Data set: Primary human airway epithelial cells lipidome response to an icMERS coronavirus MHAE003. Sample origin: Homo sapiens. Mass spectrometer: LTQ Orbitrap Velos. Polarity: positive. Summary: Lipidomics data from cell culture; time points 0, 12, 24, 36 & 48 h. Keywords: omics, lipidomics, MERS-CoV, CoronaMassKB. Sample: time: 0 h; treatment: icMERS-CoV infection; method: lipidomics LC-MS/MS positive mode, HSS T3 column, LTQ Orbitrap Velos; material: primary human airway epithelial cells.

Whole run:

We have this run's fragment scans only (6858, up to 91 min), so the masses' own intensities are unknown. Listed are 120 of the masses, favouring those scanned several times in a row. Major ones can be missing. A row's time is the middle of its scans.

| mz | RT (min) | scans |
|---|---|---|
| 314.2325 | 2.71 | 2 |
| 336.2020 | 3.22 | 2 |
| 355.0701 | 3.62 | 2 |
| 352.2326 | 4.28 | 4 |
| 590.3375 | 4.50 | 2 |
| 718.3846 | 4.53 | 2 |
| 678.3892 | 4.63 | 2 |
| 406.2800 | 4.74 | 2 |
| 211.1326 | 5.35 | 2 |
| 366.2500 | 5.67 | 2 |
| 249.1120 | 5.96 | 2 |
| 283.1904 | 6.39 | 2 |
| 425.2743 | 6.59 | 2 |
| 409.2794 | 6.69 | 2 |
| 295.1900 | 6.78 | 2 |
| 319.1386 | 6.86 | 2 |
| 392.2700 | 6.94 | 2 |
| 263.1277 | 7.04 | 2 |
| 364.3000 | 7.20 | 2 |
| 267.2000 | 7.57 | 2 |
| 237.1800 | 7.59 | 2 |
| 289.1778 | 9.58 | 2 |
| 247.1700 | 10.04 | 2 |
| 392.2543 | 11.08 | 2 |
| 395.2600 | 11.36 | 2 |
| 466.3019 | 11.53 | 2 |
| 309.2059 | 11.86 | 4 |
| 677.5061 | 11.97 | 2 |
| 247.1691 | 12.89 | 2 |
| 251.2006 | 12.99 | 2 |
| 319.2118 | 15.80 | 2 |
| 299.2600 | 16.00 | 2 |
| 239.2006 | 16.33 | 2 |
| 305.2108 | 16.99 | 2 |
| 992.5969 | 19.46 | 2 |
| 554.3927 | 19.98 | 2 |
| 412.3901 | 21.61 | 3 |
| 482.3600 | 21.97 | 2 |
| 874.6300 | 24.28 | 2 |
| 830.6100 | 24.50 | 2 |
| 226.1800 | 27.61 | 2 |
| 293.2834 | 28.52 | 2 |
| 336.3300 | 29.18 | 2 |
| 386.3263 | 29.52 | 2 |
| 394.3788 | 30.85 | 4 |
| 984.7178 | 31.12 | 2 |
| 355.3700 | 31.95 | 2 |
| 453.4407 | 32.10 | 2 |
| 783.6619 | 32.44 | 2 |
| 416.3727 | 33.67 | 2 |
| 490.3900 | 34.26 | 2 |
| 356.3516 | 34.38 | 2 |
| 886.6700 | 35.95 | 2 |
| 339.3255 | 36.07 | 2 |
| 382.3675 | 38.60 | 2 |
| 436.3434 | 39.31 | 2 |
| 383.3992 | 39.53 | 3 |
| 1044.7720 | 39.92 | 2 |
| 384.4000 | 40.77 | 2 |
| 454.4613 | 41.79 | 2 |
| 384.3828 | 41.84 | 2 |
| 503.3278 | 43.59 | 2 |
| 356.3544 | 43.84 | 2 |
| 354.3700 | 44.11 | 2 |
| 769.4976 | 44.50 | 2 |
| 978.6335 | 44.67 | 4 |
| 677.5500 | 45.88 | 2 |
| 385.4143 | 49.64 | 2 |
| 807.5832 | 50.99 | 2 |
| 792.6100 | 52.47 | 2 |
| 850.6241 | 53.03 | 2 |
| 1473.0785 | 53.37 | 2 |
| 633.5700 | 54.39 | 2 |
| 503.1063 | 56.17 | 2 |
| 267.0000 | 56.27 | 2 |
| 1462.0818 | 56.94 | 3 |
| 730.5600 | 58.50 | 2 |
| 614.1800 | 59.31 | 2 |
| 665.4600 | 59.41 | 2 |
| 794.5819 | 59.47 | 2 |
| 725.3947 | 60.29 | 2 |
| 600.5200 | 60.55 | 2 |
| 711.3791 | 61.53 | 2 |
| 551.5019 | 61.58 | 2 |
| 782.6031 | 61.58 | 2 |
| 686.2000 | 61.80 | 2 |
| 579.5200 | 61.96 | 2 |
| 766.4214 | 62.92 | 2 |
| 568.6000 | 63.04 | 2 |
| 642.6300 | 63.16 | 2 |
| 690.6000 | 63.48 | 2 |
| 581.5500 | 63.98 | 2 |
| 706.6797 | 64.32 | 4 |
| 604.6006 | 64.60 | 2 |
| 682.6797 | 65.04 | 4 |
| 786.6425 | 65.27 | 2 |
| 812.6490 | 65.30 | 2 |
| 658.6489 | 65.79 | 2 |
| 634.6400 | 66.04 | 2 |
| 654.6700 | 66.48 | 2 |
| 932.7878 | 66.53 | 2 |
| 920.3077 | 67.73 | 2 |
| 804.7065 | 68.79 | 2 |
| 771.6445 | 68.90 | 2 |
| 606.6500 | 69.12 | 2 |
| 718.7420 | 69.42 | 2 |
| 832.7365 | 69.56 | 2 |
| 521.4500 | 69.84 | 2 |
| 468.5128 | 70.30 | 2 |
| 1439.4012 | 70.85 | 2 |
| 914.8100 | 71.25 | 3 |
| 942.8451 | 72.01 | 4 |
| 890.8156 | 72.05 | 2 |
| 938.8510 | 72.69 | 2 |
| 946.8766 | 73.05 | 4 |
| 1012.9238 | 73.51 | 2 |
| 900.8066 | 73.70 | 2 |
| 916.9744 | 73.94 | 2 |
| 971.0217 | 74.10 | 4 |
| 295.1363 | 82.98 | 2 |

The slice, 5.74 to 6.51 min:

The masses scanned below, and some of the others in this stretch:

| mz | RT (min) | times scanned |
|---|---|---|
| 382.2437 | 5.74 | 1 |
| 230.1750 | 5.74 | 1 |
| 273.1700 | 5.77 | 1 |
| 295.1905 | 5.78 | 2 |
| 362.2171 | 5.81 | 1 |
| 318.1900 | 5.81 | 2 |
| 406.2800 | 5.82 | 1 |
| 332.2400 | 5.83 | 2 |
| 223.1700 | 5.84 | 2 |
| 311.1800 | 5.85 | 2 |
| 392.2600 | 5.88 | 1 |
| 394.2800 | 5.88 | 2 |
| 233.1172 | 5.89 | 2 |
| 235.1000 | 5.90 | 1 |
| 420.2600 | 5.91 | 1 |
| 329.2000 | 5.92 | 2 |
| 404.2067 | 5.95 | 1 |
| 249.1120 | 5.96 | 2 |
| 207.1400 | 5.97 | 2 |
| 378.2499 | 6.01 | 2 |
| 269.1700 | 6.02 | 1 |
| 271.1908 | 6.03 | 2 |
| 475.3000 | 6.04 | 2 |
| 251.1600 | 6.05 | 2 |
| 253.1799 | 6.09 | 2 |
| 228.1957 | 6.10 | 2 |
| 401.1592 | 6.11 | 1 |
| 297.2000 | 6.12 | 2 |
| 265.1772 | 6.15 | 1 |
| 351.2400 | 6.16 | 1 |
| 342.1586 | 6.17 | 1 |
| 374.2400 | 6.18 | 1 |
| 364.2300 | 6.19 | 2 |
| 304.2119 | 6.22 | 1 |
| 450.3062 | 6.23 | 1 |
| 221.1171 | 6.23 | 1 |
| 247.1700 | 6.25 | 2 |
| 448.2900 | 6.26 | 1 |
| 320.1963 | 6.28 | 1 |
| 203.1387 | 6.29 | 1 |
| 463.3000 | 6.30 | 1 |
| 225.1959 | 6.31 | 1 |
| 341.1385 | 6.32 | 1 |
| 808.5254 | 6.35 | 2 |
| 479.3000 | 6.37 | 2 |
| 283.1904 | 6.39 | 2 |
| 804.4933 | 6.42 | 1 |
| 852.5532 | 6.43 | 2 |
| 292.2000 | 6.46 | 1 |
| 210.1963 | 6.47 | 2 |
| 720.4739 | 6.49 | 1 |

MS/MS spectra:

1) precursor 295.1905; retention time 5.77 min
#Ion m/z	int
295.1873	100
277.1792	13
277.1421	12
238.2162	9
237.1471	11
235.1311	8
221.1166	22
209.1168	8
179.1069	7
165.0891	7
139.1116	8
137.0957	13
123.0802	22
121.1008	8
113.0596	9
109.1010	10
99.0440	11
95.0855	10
Mass differences fit H2O to 277.1792. By mass alone: 121.1008 C9H13+, 109.1010 C8H13+, 95.0855 C7H11+.

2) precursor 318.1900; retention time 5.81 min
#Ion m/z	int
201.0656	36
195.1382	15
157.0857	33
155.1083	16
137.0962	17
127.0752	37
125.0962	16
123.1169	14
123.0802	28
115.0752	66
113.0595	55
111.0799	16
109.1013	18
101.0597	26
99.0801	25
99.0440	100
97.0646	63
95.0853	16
Best ion formula, uncertain: C15H28NO6+. (p = 0.87).
Peak assignments:
95.0853: C7H11+
97.0646: C6H9O+
99.0440: C5H7O2+
99.0801: C6H11O+
101.0597: C5H9O2+
109.1013: C8H13+
111.0799: C7H11O+
113.0595: C6H9O2+
115.0752: C6H11O2+
123.0802: C8H11O+
123.1169: C9H15+
125.0962: C8H13O+
127.0752: C7H11O2+
137.0962: C9H13O+
157.0857: C8H13O3+
195.1382: C12H19O2+

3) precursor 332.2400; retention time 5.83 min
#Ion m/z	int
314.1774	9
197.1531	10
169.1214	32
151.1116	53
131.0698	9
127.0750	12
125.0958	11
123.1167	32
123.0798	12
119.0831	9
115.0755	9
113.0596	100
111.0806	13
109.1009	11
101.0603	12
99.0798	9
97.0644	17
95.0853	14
By mass alone: 123.1167 C9H15+, 115.0755 C6H11O2+, 111.0806 C7H11O+, 109.1009 C8H13+, 101.0603 C5H9O2+, 95.0853 C7H11+.

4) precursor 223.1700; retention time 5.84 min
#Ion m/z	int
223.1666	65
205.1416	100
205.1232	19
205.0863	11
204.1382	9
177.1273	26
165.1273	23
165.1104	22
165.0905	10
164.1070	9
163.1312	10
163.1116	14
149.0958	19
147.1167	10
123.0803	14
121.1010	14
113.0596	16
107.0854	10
Mass differences fit C2H6O to 177.1273. By mass alone: 147.1167 C11H15+, 121.1010 C9H13+, 107.0854 C8H11+.

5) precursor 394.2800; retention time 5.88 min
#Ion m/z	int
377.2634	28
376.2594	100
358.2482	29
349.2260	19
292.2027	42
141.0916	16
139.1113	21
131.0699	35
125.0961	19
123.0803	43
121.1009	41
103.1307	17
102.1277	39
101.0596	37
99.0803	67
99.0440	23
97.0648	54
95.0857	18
By mass alone: 141.0916 C8H13O2+, 121.1009 C9H13+, 102.1277 C6H16N+, 95.0857 C7H11+.

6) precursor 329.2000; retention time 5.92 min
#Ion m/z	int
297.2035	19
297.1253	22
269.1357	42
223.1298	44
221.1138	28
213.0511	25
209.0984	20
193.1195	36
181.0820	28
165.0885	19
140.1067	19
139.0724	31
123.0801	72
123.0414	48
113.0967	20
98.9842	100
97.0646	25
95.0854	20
By mass alone: 113.0967 C7H13O+, 95.0854 C7H11+.

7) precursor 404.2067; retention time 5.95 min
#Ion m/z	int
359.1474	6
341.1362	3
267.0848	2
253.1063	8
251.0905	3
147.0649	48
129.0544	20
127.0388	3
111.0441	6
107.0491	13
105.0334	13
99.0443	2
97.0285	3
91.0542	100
Ion formula C22H30NO6+; adduct and structure open. (p = 0.94).
Peak assignments:
91.0542: C7H7+
105.0334: C7H5O+
107.0491: C7H7O+
111.0441: C6H7O2+
129.0544: C6H9O3+
147.0649: C6H11O4+
253.1063: C13H17O5+
359.1474: C20H23O6+

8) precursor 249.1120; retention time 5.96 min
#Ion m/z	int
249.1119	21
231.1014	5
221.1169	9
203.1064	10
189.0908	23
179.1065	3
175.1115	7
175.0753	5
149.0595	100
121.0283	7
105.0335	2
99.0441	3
Ion formula C14H17O4+; adduct and structure open. (p = 1.00).
Peak assignments:
121.0283: C7H5O2+
149.0595: C9H9O2+
175.0753: C11H11O2+
175.1115: C12H15O+
189.0908: C12H13O2+
203.1064: C13H15O2+
221.1169: C13H17O3+
231.1014: C14H15O3+
249.1119: C14H17O4+ (precursor)

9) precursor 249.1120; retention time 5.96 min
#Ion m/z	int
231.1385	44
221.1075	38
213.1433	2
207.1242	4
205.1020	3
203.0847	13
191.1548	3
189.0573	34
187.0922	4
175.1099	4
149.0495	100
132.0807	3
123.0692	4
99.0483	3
Ion formula C14H17O4+; adduct and structure open. This scan alone may not settle the call. Much of the strong signal is not assigned to this ion.

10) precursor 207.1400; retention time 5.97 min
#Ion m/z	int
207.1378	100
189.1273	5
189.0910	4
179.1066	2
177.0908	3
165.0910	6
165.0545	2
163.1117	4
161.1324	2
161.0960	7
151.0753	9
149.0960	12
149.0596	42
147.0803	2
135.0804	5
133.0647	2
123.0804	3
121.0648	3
C13H19O2+; most likely C13H18O2 as [M+H]+. No structure assigned. (p = 0.75).
Peak assignments:
121.0648: C8H9O+
123.0804: C8H11O+
133.0647: C9H9O+
135.0804: C9H11O+
147.0803: C10H11O+
149.0596: C9H9O2+
149.0960: C10H13O+
151.0753: C9H11O2+
161.0960: C11H13O+
161.1324: C12H17+
163.1117: C11H15O+
165.0910: C10H13O2+
177.0908: C11H13O2+
179.1066: C11H15O2+
189.1273: C13H17O+
207.1378: C13H19O2+ (precursor)

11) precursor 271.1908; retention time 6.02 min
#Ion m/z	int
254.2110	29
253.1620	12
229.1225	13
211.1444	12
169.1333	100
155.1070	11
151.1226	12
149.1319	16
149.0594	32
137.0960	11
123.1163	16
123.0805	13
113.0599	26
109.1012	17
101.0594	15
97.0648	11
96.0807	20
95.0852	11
Best ion formula, uncertain: C15H27O4+. Another ion of the same compound would help confirm this.

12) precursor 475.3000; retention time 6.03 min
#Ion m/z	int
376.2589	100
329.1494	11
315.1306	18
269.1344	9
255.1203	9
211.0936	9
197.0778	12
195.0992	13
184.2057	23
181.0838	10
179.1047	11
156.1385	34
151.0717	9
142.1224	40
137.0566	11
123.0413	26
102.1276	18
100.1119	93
By mass alone: 156.1385 C9H18NO+, 102.1276 C6H16N+, 100.1119 C6H14N+.

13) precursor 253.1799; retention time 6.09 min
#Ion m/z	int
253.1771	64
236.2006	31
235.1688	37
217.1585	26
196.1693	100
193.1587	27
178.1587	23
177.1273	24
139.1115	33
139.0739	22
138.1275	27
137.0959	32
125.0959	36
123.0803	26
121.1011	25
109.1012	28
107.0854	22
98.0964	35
C15H25O3+; most likely C15H24O3 as [M+H]+. No structure assigned. (p = 0.89).
Peak assignments:
107.0854: C8H11+
109.1012: C8H13+
121.1011: C9H13+
123.0803: C8H11O+
125.0959: C8H13O+
137.0959: C9H13O+
139.1115: C9H15O+
177.1273: C12H17O+
193.1587: C13H21O+
217.1585: C15H21O+
235.1688: C15H23O2+
253.1771: C15H25O3+ (precursor)

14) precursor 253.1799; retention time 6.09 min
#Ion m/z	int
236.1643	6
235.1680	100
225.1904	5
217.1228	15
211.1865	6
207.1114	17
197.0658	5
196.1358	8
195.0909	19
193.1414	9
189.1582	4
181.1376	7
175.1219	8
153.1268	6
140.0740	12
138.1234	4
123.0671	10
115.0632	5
Ion formula C15H25O3+; adduct and structure open. (p = 0.91).
Peak assignments:
153.1268: C10H17O+
235.1680: C15H23O2+

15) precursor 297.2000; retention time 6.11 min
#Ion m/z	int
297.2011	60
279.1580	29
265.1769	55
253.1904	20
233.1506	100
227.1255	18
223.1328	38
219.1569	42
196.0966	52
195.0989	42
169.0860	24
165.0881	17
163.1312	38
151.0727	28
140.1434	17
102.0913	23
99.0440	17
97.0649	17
By mass alone: 140.1434 C9H18N+, 97.0649 C6H9O+.

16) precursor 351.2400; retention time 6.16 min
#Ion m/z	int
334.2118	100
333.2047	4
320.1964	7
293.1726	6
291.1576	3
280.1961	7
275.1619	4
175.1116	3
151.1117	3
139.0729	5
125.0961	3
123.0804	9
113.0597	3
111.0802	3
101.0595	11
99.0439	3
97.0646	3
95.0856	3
Candidate ion formulas, none certain: C18H31N4O3+, score 0.71; C21H32N2NaO+, score 0.10. Top candidate: [M+H]+ of C18H30N4O3. Assuming C18H31N4O3+: assigned product ions: 334.2118 C18H28N3O3+, 320.1964 C17H26N3O3+, 123.0804 C8H11O+, 101.0595 C5H9O2+.

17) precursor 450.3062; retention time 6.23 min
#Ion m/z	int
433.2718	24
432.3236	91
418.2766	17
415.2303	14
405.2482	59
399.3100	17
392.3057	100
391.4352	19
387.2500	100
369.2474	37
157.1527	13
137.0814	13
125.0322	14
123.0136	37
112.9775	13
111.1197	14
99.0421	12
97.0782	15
Mass differences fit C2H7N to 405.2482.

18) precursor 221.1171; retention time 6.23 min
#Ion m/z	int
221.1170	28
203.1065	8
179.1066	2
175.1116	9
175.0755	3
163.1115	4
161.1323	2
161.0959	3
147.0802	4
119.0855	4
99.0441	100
C13H17O3+; most likely C13H16O3 as [M+H]+. No structure assigned. (p = 0.97).
Structure candidates for C13H16O3 [M+H]+, most likely first:
5-(4-ethoxyphenyl)-5-methyloxolan-2-one, CCOc1ccc(C2(C)CCC(=O)O2)cc1, p=0.10
1-(4-ethoxyphenyl)pentane-1,4-dione, CCOc1ccc(C(=O)CCC(C)=O)cc1, p=0.04
not listed, p=0.86
Peak assignments:
99.0441: C5H7O2+
175.1116: C12H15O+
203.1065: C13H15O2+
221.1170: C13H17O3+ (precursor)

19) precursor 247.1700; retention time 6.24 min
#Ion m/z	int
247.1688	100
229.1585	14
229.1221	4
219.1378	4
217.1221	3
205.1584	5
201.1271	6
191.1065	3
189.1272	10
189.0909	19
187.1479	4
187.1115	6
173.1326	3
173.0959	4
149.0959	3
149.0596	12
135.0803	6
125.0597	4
C16H23O2+; most likely C16H22O2 as [M+H]+. No structure assigned. (p = 0.75).
Peak assignments:
125.0597: C7H9O2+
135.0803: C9H11O+
149.0596: C9H9O2+
149.0959: C10H13O+
173.0959: C12H13O+
173.1326: C13H17+
187.1115: C13H15O+
187.1479: C14H19+
189.0909: C12H13O2+
189.1272: C13H17O+
191.1065: C12H15O2+
201.1271: C14H17O+
205.1584: C14H21O+
217.1221: C14H17O2+
219.1378: C14H19O2+
229.1585: C16H21O+
247.1688: C16H23O2+ (precursor)

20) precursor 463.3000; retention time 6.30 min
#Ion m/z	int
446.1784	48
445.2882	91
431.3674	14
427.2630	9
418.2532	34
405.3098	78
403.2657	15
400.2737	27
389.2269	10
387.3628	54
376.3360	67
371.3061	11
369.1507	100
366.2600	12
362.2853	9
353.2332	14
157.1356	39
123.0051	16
Mass differences fit H2O to 445.2882.

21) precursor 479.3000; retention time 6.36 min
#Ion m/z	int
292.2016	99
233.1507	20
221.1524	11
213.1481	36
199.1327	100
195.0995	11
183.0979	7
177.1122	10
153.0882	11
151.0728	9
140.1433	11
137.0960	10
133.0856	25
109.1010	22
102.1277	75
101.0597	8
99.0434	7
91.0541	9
By mass alone: 140.1433 C9H18N+, 109.1010 C8H13+, 102.1277 C6H16N+, 91.0541 C7H7+.

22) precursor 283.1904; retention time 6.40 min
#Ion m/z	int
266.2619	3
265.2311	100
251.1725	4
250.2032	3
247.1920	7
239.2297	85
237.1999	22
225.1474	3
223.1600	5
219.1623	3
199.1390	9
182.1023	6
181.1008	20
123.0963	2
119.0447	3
Best ion formula, uncertain: C16H27O4+. This scan alone may not settle the call. Much of the strong signal is not assigned to this ion.

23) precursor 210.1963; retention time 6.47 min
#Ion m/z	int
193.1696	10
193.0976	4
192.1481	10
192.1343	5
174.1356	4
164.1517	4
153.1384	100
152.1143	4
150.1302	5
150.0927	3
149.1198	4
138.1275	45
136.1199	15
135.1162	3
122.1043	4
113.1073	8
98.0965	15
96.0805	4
Best ion formula, uncertain: C12H24N3+. (p = 0.68).
Structure candidates for C12H23N3 [M+H]+, most likely first:
CC12CN3CC(C)(CN(C1)C3(C)C)C2N, p=0.05
CC(C)C12CN3CN(CC(C)(C3)C1N)C2, p=0.04
CCCC12CN3CN(CC(C)(C3)C1N)C2, p=0.03
not listed, p=0.88
Peak assignments:
96.0805: C6H10N+
98.0965: C6H12N+
113.1073: C6H13N2+
138.1275: C9H16N+
153.1384: C9H17N2+
193.1696: C12H21N2+

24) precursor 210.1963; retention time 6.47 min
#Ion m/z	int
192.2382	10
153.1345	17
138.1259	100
Ion formula C12H24N3+; adduct and structure open. This scan alone may not settle the call. Much of the strong signal is not assigned to this ion.

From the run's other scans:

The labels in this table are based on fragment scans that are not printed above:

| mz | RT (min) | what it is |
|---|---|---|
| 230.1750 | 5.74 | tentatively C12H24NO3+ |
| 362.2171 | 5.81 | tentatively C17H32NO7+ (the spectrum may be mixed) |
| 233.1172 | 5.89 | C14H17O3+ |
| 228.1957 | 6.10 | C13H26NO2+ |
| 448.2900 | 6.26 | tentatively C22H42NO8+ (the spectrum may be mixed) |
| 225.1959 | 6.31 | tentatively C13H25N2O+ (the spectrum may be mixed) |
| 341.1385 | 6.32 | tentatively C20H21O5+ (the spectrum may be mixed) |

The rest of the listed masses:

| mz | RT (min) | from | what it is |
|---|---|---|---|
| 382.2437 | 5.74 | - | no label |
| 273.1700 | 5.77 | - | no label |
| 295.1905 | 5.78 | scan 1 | no label |
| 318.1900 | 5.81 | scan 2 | tentatively C15H28NO6+ |
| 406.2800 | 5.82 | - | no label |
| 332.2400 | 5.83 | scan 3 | no label |
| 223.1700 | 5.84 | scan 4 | no label |
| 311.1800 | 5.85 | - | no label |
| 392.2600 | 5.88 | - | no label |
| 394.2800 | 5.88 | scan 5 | no label |
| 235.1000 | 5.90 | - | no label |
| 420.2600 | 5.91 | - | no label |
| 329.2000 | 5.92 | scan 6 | no label |
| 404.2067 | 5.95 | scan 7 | C22H30NO6+ |
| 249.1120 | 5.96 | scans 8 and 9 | C14H17O4+ |
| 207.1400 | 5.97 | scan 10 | probably C13H18O2 [M+H]+ |
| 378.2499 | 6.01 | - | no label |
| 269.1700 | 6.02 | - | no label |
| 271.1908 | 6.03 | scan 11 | tentatively C15H27O4+ |
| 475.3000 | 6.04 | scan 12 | no label |
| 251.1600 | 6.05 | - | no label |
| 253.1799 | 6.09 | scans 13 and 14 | probably C15H24O3 [M+H]+ |
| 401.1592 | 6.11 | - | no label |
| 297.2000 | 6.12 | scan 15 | no label |
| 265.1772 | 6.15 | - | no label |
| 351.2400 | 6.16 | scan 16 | no label |
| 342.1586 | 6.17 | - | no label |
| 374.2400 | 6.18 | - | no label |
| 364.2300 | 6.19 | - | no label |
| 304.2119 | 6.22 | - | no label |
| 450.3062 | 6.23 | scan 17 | no label |
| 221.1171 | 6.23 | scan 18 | probably C13H16O3 [M+H]+ |
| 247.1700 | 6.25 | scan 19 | probably C16H22O2 [M+H]+ |
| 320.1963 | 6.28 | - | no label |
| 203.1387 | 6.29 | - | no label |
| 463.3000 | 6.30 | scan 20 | no label |
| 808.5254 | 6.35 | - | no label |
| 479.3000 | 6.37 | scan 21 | no label |
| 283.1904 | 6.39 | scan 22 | tentatively C16H27O4+ (the spectrum may be mixed) |
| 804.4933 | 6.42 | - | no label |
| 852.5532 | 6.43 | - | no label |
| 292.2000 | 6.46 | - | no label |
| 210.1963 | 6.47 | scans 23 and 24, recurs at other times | tentatively C12H24N3+ (perhaps background, or a peak's tail) |
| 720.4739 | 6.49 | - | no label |